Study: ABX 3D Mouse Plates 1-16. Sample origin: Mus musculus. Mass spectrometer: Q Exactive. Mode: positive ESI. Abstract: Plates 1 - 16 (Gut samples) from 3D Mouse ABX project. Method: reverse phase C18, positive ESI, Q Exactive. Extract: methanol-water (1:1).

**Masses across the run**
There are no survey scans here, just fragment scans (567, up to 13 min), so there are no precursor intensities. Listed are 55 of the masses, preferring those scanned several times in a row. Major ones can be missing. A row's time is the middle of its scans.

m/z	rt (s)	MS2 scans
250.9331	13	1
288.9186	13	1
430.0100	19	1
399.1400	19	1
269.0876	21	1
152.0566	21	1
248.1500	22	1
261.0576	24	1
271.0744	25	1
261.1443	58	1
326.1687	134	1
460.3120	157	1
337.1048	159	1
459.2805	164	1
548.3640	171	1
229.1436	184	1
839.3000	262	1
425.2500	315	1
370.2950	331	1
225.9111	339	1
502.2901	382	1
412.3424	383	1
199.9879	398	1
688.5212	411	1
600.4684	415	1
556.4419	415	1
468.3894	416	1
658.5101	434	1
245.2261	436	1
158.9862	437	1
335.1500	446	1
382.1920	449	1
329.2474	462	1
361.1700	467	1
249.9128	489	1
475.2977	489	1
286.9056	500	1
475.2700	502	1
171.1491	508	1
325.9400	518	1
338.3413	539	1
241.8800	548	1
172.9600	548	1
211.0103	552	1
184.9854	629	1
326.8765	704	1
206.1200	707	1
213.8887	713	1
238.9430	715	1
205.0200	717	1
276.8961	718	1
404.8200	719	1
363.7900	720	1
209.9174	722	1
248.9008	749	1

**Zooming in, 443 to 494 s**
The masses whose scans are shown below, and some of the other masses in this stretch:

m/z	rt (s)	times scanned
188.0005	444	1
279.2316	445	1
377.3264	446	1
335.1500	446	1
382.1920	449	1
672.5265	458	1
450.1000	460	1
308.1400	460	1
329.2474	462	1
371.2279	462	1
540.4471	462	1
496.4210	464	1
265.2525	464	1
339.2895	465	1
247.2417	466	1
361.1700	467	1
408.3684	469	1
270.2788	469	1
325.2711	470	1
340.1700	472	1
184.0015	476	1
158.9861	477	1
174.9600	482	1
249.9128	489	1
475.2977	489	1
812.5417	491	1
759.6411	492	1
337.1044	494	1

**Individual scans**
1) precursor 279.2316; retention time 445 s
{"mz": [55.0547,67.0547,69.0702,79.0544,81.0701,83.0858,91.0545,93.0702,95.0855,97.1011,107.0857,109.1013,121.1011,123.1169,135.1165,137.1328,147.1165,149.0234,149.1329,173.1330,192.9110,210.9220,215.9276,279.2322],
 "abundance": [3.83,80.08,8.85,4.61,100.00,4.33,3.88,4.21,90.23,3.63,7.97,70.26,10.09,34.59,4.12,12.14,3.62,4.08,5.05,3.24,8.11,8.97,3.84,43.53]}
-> Ion formula C18H31O2+; adduct and structure open. Likely class: Fatty Acyls.
Peak formulas, by exact mass:
- m/z 279.2322 C18H31O2+ precursor
- m/z 149.1329 C11H17+ (loss of C7H14O2)
- m/z 137.1328 C10H17+ (loss of C8H14O2)
- m/z 135.1165 C10H15+ (loss of C8H16O2)
- m/z 123.1169 C9H15+ (loss of C9H16O2)
- m/z 121.1011 C9H13+ (loss of C9H18O2)
- m/z 109.1013 C8H13+ (loss of C10H18O2)
- m/z 107.0857 C8H11+ (loss of C10H20O2)
- m/z 95.0855 C7H11+ (loss of C11H20O2)
- m/z 93.0702 C7H9+ (loss of C11H22O2)
- m/z 83.0858 C6H11+ (loss of C12H20O2)
- m/z 81.0701 C6H9+ (loss of C12H22O2)
- m/z 79.0544 C6H7+
- m/z 69.0702 C5H9+
- m/z 67.0547 C5H7+

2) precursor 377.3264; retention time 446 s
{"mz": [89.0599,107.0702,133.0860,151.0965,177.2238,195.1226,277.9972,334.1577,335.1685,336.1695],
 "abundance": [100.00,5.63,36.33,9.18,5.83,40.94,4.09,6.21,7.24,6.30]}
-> Likely formula C21H44O5 ([M+H]+, ion C21H45O5+). Likely class: Organooxygen compounds.
Candidates for C21H44O5 [M+H]+, with the chance of each:
- 2-[2-[2-(2-tridecoxyethoxy)ethoxy]ethoxy]ethanol, CCCCCCCCCCCCCOCCOCCOCCOCCO (0.46)
- 2-[2-[2-[2-(11-methyldodecoxy)ethoxy]ethoxy]ethoxy]ethanol, CC(C)CCCCCCCCCCOCCOCCOCCOCCO (0.03)
- something else (0.51)
Peak formulas, by exact mass:
- m/z 195.1226 C8H19O5+ (loss of C13H26)
- m/z 151.0965 C6H15O4+
- m/z 107.0702 C4H11O3+

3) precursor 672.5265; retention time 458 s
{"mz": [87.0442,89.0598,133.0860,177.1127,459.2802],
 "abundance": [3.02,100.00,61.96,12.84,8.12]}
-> Likely formula C34H70O11 ([M+NH4]+, ion C34H74NO11+). Likely class: Organooxygen compounds.
Candidates for C34H70O11 [M+NH4]+, with the chance of each:
- CCCCCCCCCCCCCCOCCOCCOCCOCCOCCOCCOCCOCCOCCOCCO (0.28)
- CCCCCCCCCCCCC(C)OCCOCCOCCOCCOCCOCCOCCOCCOCCOCCO (in silico) (0.05)
- something else (0.67)
Peak formulas, by exact mass:
- m/z 459.2802 C20H43O11+
- m/z 177.1127 C8H17O4+
- m/z 133.0860 C6H13O3+
- m/z 89.0598 C4H9O2+

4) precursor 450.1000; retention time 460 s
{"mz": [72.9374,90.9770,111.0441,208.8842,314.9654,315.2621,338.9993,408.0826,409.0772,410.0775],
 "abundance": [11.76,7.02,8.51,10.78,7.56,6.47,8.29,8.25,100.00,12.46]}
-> Small ions: 111.0441 C6H7O2+. Tentative formulas, best first: C18H21NNaO11+, score 0.18. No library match.

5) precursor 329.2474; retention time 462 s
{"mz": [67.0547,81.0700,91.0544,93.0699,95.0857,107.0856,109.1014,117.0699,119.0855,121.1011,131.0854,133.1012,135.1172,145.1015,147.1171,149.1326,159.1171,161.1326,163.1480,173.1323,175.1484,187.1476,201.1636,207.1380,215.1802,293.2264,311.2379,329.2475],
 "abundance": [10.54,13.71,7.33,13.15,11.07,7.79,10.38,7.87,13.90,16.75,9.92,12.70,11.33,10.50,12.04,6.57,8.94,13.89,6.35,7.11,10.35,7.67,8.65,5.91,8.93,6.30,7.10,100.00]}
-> Ion formula C22H33O2+; adduct and structure open. Likely class: Fatty Acyls.
Peak formulas, by exact mass:
- m/z 329.2475 C22H33O2+ precursor
- m/z 311.2379 C22H31O+ (loss of H2O)
- m/z 293.2264 C22H29+ (loss of 2 H2O)
- m/z 215.1802 C16H23+ (loss of C6H10O2)
- m/z 207.1380 C13H19O2+ (loss of C9H14)
- m/z 201.1636 C15H21+ (loss of C7H12O2)
- m/z 187.1476 C14H19+ (loss of C8H14O2)
- m/z 175.1484 C13H19+ (loss of C9H14O2)
- m/z 173.1323 C13H17+ (loss of C9H16O2)
- m/z 163.1480 C12H19+ (loss of C10H14O2)
- m/z 161.1326 C12H17+ (loss of C10H16O2)
- m/z 159.1171 C12H15+ (loss of C10H18O2)
- m/z 149.1326 C11H17+ (loss of C11H16O2)
- m/z 147.1171 C11H15+ (loss of C11H18O2)
- m/z 145.1015 C11H13+ (loss of C11H20O2)
- m/z 135.1172 C10H15+ (loss of C12H18O2)
- m/z 133.1012 C10H13+ (loss of C12H20O2)
- m/z 131.0854 C10H11+ (loss of C12H22O2)
- m/z 121.1011 C9H13+
- m/z 119.0855 C9H11+
- m/z 117.0699 C9H9+
- m/z 109.1014 C8H13+
- m/z 107.0856 C8H11+
- m/z 95.0857 C7H11+
- m/z 93.0699 C7H9+
- m/z 91.0544 C7H7+
- m/z 81.0700 C6H9+
- m/z 67.0547 C5H7+

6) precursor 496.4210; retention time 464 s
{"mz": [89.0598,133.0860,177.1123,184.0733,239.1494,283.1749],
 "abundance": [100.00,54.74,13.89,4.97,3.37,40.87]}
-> Likely formula C26H54O7 ([M+NH4]+, ion C26H58NO7+). Likely class: Organooxygen compounds.
Peak formulas, by exact mass:
- m/z 283.1749 C12H27O7+

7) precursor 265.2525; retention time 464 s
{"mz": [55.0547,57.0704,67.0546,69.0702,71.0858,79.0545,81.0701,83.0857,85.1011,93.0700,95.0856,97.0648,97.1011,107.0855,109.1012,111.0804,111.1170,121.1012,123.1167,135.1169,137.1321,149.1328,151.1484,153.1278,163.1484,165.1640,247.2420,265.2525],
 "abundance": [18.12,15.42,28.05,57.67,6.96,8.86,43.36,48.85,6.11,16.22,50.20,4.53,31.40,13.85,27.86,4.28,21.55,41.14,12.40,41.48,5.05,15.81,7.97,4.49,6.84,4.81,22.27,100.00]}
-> Ion formula C18H33O+; adduct and structure open. Likely class: Fatty Acyls.
Peak formulas, by exact mass:
- m/z 265.2525 C18H33O+ precursor
- m/z 247.2420 C18H31+ (loss of H2O)
- m/z 165.1640 C12H21+ (loss of C6H12O)
- m/z 163.1484 C12H19+ (loss of C6H14O)
- m/z 153.1278 C10H17O+ (loss of C8H16)
- m/z 151.1484 C11H19+ (loss of C7H14O)
- m/z 149.1328 C11H17+ (loss of C7H16O)
- m/z 137.1321 C10H17+ (loss of C8H16O)
- m/z 135.1169 C10H15+ (loss of C8H18O)
- m/z 123.1167 C9H15+ (loss of C9H18O)
- m/z 121.1012 C9H13+ (loss of C9H20O)
- m/z 111.1170 C8H15+ (loss of C10H18O)
- m/z 111.0804 C7H11O+ (loss of C11H22)
- m/z 109.1012 C8H13+ (loss of C10H20O)
- m/z 107.0855 C8H11+ (loss of C10H22O)
- m/z 97.1011 C7H13+ (loss of C11H20O)
- m/z 97.0648 C6H9O+ (loss of C12H24)
- m/z 95.0856 C7H11+ (loss of C11H22O)
- m/z 93.0700 C7H9+ (loss of C11H24O)
- m/z 85.1011 C6H13+ (loss of C12H20O)
- m/z 83.0857 C6H11+ (loss of C12H22O)
- m/z 81.0701 C6H9+ (loss of C12H24O)
- m/z 79.0545 C6H7+ (loss of C12H26O)
- m/z 71.0858 C5H11+ (loss of C13H22O)
- m/z 69.0702 C5H9+ (loss of C13H24O)
- m/z 67.0546 C5H7+ (loss of C13H26O)
- m/z 57.0704 C4H9+
- m/z 55.0547 C4H7+

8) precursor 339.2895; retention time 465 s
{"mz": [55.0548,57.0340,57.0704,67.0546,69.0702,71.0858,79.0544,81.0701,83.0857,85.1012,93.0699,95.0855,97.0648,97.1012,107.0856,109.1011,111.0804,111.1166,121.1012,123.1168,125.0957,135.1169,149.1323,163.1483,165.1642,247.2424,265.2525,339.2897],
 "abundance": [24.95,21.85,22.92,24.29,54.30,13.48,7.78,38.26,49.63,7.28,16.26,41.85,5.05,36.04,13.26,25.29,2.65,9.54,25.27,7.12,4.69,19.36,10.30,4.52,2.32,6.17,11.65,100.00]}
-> Likely formula C21H40O4 ([M+H-H2O]+, ion C21H39O3+). Likely class: Glycerolipids.
Peak formulas, by exact mass:
- m/z 339.2897 C21H39O3+ precursor
- m/z 265.2525 C18H33O+ (loss of C3H6O2)
- m/z 247.2424 C18H31+ (loss of C3H8O3)
- m/z 165.1642 C12H21+ (loss of C9H18O3)
- m/z 163.1483 C12H19+ (loss of C9H20O3)
- m/z 149.1323 C11H17+ (loss of C10H22O3)
- m/z 135.1169 C10H15+
- m/z 125.0957 C8H13O+
- m/z 123.1168 C9H15+
- m/z 121.1012 C9H13+
- m/z 111.1166 C8H15+
- m/z 111.0804 C7H11O+
- m/z 109.1011 C8H13+
- m/z 107.0856 C8H11+
- m/z 97.1012 C7H13+
- m/z 97.0648 C6H9O+
- m/z 95.0855 C7H11+
- m/z 93.0699 C7H9+
- m/z 85.1012 C6H13+
- m/z 83.0857 C6H11+
- m/z 81.0701 C6H9+
- m/z 79.0544 C6H7+
- m/z 71.0858 C5H11+
- m/z 69.0702 C5H9+
- m/z 67.0546 C5H7+
- m/z 57.0704 C4H9+
- m/z 57.0340 C3H5O+
- m/z 55.0548 C4H7+

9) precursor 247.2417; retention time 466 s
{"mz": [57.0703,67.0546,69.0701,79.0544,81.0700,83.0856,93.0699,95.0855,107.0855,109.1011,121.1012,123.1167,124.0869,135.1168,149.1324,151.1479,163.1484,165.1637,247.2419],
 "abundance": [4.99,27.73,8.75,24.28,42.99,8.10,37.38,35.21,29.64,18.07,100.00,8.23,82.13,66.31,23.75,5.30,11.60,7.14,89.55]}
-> Ion formula C18H31+; adduct and structure open.
Peak formulas, by exact mass:
- m/z 247.2419 C18H31+ precursor
- m/z 165.1637 C12H21+ (loss of C6H10)
- m/z 163.1484 C12H19+ (loss of C6H12)
- m/z 151.1479 C11H19+ (loss of C7H12)
- m/z 149.1324 C11H17+ (loss of C7H14)
- m/z 135.1168 C10H15+ (loss of C8H16)
- m/z 123.1167 C9H15+ (loss of C9H16)
- m/z 121.1012 C9H13+ (loss of C9H18)
- m/z 109.1011 C8H13+ (loss of C10H18)
- m/z 107.0855 C8H11+ (loss of C10H20)
- m/z 95.0855 C7H11+ (loss of C11H20)
- m/z 93.0699 C7H9+ (loss of C11H22)
- m/z 83.0856 C6H11+ (loss of C12H20)
- m/z 81.0700 C6H9+ (loss of C12H22)
- m/z 79.0544 C6H7+ (loss of C12H24)
- m/z 69.0701 C5H9+ (loss of C13H22)
- m/z 67.0546 C5H7+ (loss of C13H24)
- m/z 57.0703 C4H9+ (loss of C14H22)

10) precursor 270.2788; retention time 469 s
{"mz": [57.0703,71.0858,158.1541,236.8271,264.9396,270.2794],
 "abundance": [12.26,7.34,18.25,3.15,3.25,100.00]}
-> Likely formula C17H35NO ([M+H]+, ion C17H36NO+).
Candidates for C17H35NO [M+H]+, with the chance of each:
- N,N-bis(2-ethylhexyl)formamide, CCCCC(CC)CN(C=O)CC(CC)CCCC (0.28)
- N,N-dioctylformamide, CCCCCCCCN(C=O)CCCCCCCC (0.06)
- N-octylnonanamide, CCCCCCCCNC(=O)CCCCCCCC (0.04)
- something else (0.62)
Peak formulas, by exact mass:
- m/z 270.2794 C17H36NO+ precursor
- m/z 158.1541 C9H20NO+ (loss of C8H16)
- m/z 71.0858 C5H11+ (loss of C12H25NO)
- m/z 57.0703 C4H9+

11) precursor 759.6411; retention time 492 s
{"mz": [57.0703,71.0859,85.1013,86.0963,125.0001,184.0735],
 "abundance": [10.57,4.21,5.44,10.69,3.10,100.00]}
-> SM 38:1;O2, C43H87N2O6P, [M+H]+; sphingomyelin by its class-specific fragments.
Peak formulas, by exact mass:
- m/z 184.0735 C5H15NO4P+
- m/z 86.0963 C5H12N+
- m/z 85.1013 C6H13+
- m/z 71.0859 C5H11+
- m/z 57.0703 C4H9+

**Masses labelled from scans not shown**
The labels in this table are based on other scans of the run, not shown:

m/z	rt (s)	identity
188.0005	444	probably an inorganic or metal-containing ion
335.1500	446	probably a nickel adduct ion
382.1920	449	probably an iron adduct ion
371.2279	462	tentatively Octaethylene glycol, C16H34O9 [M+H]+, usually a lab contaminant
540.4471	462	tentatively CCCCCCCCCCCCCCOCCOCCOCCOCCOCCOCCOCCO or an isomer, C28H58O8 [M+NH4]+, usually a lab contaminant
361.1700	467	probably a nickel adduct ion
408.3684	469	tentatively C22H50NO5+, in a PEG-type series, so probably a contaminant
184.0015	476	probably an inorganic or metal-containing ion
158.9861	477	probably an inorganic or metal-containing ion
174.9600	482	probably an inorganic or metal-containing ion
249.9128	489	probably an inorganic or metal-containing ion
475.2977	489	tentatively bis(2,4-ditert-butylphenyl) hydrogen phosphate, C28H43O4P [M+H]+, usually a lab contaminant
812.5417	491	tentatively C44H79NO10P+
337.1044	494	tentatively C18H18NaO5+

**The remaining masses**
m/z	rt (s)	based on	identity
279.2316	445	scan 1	C18H31O2+
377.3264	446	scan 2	probably C21H44O5 [M+H]+
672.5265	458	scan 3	probably C34H70O11 [M+NH4]+, in a PEG-type series, so probably a contaminant
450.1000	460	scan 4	unknown
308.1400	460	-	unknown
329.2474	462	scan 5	C22H33O2+
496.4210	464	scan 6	probably C26H54O7 [M+NH4]+, in a PEG-type series, so probably a contaminant
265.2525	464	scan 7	C18H33O+
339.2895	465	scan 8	probably C21H40O4 [M+H-H2O]+
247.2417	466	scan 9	C18H31+
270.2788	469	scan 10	probably C17H35NO [M+H]+
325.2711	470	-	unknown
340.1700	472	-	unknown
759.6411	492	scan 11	SM 38:1;O2, C43H87N2O6P [M+H]+